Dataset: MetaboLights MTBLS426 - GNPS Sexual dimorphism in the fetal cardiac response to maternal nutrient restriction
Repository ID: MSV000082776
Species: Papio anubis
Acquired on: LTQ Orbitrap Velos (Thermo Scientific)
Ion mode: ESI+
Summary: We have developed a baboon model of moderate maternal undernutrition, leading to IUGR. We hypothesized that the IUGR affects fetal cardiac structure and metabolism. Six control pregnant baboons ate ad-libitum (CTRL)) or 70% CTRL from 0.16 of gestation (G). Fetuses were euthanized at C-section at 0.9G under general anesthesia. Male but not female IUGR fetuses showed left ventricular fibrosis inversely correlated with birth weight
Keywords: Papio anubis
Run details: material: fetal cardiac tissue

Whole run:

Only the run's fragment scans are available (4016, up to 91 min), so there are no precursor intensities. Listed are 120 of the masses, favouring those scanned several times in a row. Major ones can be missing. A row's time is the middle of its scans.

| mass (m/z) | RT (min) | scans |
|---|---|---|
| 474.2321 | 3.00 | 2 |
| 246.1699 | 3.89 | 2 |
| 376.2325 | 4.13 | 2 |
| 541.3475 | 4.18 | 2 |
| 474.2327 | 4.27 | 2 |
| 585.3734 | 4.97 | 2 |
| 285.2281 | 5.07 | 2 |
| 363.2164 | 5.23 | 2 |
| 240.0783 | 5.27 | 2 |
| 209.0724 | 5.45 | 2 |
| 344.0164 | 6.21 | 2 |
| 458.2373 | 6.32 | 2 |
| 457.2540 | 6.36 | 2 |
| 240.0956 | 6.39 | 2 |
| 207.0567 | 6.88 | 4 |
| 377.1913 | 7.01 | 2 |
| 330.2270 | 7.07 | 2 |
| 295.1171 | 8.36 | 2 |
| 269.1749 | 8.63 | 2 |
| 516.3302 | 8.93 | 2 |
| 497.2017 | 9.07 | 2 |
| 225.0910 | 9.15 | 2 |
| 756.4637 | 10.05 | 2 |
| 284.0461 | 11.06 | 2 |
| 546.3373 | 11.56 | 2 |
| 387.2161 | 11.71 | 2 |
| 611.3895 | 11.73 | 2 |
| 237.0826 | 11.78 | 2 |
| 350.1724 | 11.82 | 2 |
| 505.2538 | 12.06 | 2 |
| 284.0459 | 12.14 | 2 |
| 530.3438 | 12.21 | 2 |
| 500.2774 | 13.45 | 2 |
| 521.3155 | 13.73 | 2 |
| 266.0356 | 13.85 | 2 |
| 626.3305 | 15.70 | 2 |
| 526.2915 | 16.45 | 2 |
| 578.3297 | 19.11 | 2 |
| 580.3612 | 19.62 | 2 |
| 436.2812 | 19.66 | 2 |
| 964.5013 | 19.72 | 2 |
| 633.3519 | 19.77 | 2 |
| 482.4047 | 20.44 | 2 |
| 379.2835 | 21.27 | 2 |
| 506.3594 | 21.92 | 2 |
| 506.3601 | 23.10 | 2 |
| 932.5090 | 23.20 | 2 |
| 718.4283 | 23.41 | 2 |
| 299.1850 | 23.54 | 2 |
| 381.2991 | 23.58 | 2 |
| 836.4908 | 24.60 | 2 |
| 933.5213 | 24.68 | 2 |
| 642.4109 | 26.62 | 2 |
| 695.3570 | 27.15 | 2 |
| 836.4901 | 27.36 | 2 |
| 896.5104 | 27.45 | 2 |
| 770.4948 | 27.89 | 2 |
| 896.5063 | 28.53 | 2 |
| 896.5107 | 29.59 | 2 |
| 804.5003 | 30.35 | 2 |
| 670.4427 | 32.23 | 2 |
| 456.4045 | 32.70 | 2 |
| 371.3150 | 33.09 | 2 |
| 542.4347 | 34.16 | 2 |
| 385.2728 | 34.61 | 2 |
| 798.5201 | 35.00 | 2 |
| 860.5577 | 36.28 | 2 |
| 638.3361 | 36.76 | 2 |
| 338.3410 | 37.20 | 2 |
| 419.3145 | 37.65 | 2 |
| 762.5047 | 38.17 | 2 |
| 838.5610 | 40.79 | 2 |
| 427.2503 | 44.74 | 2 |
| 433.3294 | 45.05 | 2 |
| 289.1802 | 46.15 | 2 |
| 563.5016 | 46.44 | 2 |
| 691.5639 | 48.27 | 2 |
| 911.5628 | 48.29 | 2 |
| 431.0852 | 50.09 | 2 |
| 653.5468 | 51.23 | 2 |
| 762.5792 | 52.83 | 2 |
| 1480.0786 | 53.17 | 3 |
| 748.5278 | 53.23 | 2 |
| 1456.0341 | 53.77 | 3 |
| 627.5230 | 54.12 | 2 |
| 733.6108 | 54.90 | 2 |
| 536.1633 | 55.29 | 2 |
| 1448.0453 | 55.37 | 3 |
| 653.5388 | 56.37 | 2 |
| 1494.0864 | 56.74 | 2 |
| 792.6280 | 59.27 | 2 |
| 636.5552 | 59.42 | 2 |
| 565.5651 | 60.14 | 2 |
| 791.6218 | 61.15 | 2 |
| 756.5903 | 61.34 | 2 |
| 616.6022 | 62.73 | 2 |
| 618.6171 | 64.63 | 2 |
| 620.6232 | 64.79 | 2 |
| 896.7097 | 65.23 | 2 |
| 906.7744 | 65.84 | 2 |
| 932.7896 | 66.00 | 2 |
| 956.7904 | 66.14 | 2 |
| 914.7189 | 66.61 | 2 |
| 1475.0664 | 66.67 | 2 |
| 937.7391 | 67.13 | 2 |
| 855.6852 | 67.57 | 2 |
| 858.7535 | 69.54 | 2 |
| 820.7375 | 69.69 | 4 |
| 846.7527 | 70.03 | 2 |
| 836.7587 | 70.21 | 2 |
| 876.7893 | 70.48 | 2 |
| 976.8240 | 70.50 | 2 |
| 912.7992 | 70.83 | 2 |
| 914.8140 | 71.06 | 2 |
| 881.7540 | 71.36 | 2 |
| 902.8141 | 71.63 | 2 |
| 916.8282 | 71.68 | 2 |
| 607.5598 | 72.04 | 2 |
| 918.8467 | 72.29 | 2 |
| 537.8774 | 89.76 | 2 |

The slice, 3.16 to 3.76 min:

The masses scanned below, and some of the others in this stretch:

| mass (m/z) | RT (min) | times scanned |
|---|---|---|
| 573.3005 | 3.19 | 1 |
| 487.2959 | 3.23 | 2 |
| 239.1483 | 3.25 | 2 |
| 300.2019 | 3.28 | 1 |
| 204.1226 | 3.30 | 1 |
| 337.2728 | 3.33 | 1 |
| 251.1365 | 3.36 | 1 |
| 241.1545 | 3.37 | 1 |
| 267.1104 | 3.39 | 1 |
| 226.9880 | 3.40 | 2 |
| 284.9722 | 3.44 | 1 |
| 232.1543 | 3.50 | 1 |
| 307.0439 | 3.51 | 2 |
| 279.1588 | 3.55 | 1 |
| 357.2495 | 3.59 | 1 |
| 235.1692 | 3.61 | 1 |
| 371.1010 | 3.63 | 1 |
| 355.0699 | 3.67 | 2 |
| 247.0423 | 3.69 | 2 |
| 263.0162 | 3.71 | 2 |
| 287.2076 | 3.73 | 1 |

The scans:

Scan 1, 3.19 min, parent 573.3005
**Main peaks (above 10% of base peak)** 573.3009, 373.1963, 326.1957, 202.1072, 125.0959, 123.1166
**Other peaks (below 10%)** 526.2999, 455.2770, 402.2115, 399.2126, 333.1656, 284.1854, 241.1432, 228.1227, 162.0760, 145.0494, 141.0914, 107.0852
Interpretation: Tentative formulas, best first: C27H45N2O11+ 0.11. By mass alone: 123.1166 C9H15+.

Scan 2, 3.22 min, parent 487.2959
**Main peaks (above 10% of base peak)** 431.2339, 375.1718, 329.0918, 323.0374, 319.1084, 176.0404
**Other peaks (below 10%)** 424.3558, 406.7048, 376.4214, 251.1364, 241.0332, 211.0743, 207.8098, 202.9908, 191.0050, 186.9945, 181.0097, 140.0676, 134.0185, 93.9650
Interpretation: [M+H]+ of C29H43O4P; best candidate, uncertain: CC(C)(C)c1cc2c(c(C(C)(C)C)c1)OP(=O)(O)Oc1c(cc(C(C)(C)C)cc1C(C)(C)C)C2. Estimated probability 0.59.
Ranked candidates for C29H43O4P [M+H]+:
- CC(C)(C)c1cc2c(c(C(C)(C)C)c1)OP(=O)(O)Oc1c(cc(C(C)(C)C)cc1C(C)(C)C)C2, p=59%
- not listed, p=41%
Annotated peaks:
- m/z 431.2339 C25H36O4P+
- m/z 375.1718 C21H28O4P+
- m/z 319.1084 C17H20O4P+

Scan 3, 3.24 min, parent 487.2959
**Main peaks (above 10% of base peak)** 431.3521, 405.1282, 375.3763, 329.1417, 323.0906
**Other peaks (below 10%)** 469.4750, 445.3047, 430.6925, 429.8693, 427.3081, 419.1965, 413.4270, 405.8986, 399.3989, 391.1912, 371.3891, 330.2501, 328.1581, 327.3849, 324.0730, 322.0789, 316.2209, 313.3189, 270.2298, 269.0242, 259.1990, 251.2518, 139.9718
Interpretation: Ion formula probably C29H44O4P+. A better scan would help confirm this. Some main peaks are unassigned, so the spectrum may be mixed.

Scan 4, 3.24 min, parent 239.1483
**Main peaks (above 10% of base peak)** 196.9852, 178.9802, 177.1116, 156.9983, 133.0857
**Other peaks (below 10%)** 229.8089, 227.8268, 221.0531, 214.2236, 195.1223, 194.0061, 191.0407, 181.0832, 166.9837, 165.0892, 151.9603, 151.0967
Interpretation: Likely pentaethylene glycol, OCCOCCOCCOCCOCCO (C10H22O6, [M+H]+). Estimated probability 0.81. Class: Organooxygen compounds.
Ranked candidates for C10H22O6 [M+H]+:
- pentaethylene glycol, OCCOCCOCCOCCOCCO, p=81%
- not listed, p=19%
Annotated peaks:
- m/z 195.1223 C8H19O5+
- m/z 177.1116 C8H17O4+ (*CCOCCOCCOCCO)
- m/z 151.0967 C6H15O4+ (*OCCOCCOCCO)
- m/z 133.0857 C6H13O3+ (*CCOCCOCCO)

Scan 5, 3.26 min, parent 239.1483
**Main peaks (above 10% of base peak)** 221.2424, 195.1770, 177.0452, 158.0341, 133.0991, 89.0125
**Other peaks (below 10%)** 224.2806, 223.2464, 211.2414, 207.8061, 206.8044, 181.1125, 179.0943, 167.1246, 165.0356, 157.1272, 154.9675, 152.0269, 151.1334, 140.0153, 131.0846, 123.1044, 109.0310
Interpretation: Composition C10H23O6+; not identified further. A better scan would help confirm this. Some main peaks are unassigned, so the spectrum may be mixed.

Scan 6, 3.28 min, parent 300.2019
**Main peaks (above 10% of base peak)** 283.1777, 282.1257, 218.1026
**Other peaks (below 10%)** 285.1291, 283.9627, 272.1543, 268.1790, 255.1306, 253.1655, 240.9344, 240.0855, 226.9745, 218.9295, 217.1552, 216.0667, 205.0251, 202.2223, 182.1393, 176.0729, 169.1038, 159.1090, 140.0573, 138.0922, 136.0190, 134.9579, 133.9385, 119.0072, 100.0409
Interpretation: Ion formula probably C12H30NO7+. A better scan would help confirm this.

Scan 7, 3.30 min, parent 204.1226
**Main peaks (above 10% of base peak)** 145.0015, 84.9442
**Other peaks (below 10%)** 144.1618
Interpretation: Composition C9H18NO4+; not identified further. Some main peaks are unassigned, so the spectrum may be mixed.

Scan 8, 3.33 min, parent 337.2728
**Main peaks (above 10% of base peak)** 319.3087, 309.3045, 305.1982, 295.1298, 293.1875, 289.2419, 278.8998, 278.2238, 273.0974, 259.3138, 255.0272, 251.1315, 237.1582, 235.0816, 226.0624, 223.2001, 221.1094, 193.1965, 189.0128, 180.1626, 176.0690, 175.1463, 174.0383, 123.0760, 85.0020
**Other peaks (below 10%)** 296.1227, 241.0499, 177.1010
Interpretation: Ion formula probably C21H37O3+. Some main peaks are unassigned, so the spectrum may be mixed.

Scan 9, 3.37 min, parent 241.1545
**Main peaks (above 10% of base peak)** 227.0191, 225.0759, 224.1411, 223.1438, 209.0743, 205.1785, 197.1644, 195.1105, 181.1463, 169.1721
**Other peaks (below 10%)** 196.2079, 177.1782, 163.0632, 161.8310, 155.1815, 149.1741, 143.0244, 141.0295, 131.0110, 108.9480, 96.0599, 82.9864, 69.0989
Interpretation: Ion formula probably C12H21N2O3+. Some main peaks are unassigned, so the spectrum may be mixed.

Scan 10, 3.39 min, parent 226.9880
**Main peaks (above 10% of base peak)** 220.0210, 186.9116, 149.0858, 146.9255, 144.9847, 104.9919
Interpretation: Reads as inorganic or metal-containing ion. Estimated probability 0.80.

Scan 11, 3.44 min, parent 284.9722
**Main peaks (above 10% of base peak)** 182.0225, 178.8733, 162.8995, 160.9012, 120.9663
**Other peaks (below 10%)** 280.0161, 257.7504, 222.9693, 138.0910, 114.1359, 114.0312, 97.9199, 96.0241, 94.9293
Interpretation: Reads as inorganic or metal-containing ion. Estimated probability 0.80.

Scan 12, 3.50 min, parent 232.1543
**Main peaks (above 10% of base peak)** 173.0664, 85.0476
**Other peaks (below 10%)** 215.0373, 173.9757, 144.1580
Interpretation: Ion formula probably C11H22NO4+. A better scan would help confirm this. Some main peaks are unassigned, so the spectrum may be mixed.

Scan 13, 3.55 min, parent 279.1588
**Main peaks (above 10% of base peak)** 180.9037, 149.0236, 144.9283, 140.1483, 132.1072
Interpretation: Ion C16H23O4+, likely [M+H]+ of C16H22O4; structure open.

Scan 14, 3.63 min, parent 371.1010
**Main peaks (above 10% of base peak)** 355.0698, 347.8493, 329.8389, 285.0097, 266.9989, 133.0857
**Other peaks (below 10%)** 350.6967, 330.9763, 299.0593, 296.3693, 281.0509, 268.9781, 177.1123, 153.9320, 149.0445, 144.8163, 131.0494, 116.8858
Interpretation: Reads as siloxane background ion. Estimated probability 0.95.

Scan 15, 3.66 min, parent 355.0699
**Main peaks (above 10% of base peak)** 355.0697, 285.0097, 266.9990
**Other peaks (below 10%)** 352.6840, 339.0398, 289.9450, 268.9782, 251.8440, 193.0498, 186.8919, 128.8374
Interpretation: Reads as siloxane background ion. Estimated probability 0.95.

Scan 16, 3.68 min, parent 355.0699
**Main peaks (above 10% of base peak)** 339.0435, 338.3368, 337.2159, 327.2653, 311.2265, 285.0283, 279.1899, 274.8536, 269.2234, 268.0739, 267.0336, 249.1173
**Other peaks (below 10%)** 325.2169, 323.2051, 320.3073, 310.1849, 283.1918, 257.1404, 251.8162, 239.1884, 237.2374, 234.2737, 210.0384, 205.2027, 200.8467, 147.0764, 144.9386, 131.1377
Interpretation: Reads as siloxane background ion. A better scan would help confirm this. Estimated probability 0.93.

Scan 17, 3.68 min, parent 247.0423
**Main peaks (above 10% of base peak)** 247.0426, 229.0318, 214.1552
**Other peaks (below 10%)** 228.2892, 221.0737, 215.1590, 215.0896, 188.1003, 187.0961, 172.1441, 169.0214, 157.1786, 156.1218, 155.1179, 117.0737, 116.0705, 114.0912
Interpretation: Mass differences fit H2O to 229.0318.

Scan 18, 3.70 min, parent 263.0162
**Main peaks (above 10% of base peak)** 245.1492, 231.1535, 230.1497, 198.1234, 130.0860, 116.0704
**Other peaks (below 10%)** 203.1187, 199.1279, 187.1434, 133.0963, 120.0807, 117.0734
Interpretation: Not annotated.

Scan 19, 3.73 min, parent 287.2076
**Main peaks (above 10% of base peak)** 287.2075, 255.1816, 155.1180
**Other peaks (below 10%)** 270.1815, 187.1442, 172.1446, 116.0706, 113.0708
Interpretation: Tentative formulas, best first: C13H27N4O3+ 0.89. If right, neutral C13H26N4O3, [M+H]+. Under C13H27N4O3+: assigned product ions: 255.1816 C12H23N4O2+, 172.1446 C8H18N3O+, 155.1180 C8H15N2O+, 116.0706 C5H10NO2+, 113.0708 C5H9N2O+. Mass differences fit CH4O to 255.1816.

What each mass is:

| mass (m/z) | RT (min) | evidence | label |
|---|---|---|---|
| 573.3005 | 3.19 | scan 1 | unknown |
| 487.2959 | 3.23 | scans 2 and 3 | tentatively CC(C)(C)c1cc2c(c(C(C)(C)C)c1)OP(=O)(O)Oc1c(cc(C(C)(C)C)cc1C(C)(C)C)C2, C29H43O4P [M+H]+, usually a lab contaminant |
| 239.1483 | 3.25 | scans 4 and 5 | likely pentaethylene glycol, C10H22O6 [M+H]+, usually a lab contaminant |
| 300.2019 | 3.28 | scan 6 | tentatively C12H30NO7+ |
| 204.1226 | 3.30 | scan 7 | probably C9H18NO4+ (the spectrum may be mixed) |
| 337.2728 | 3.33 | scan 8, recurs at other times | tentatively C21H37O3+ (the spectrum may be mixed) (perhaps background, or a peak's tail) |
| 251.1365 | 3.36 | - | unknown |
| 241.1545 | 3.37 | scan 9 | tentatively C12H21N2O3+ (the spectrum may be mixed) |
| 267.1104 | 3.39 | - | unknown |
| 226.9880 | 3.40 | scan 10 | probably an inorganic or metal-containing ion |
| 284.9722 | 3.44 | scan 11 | probably an inorganic or metal-containing ion |
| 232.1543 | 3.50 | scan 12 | tentatively C11H22NO4+ (the spectrum may be mixed) |
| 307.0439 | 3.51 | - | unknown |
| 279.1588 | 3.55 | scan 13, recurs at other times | probably C16H22O4 [M+H]+ (perhaps background, or a peak's tail) |
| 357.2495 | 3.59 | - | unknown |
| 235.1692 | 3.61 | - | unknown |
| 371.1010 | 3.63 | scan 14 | probably a siloxane background ion |
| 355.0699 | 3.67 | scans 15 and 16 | probably a siloxane background ion |
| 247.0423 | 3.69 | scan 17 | unknown |
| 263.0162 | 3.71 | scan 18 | unknown |
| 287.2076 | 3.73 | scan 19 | unknown |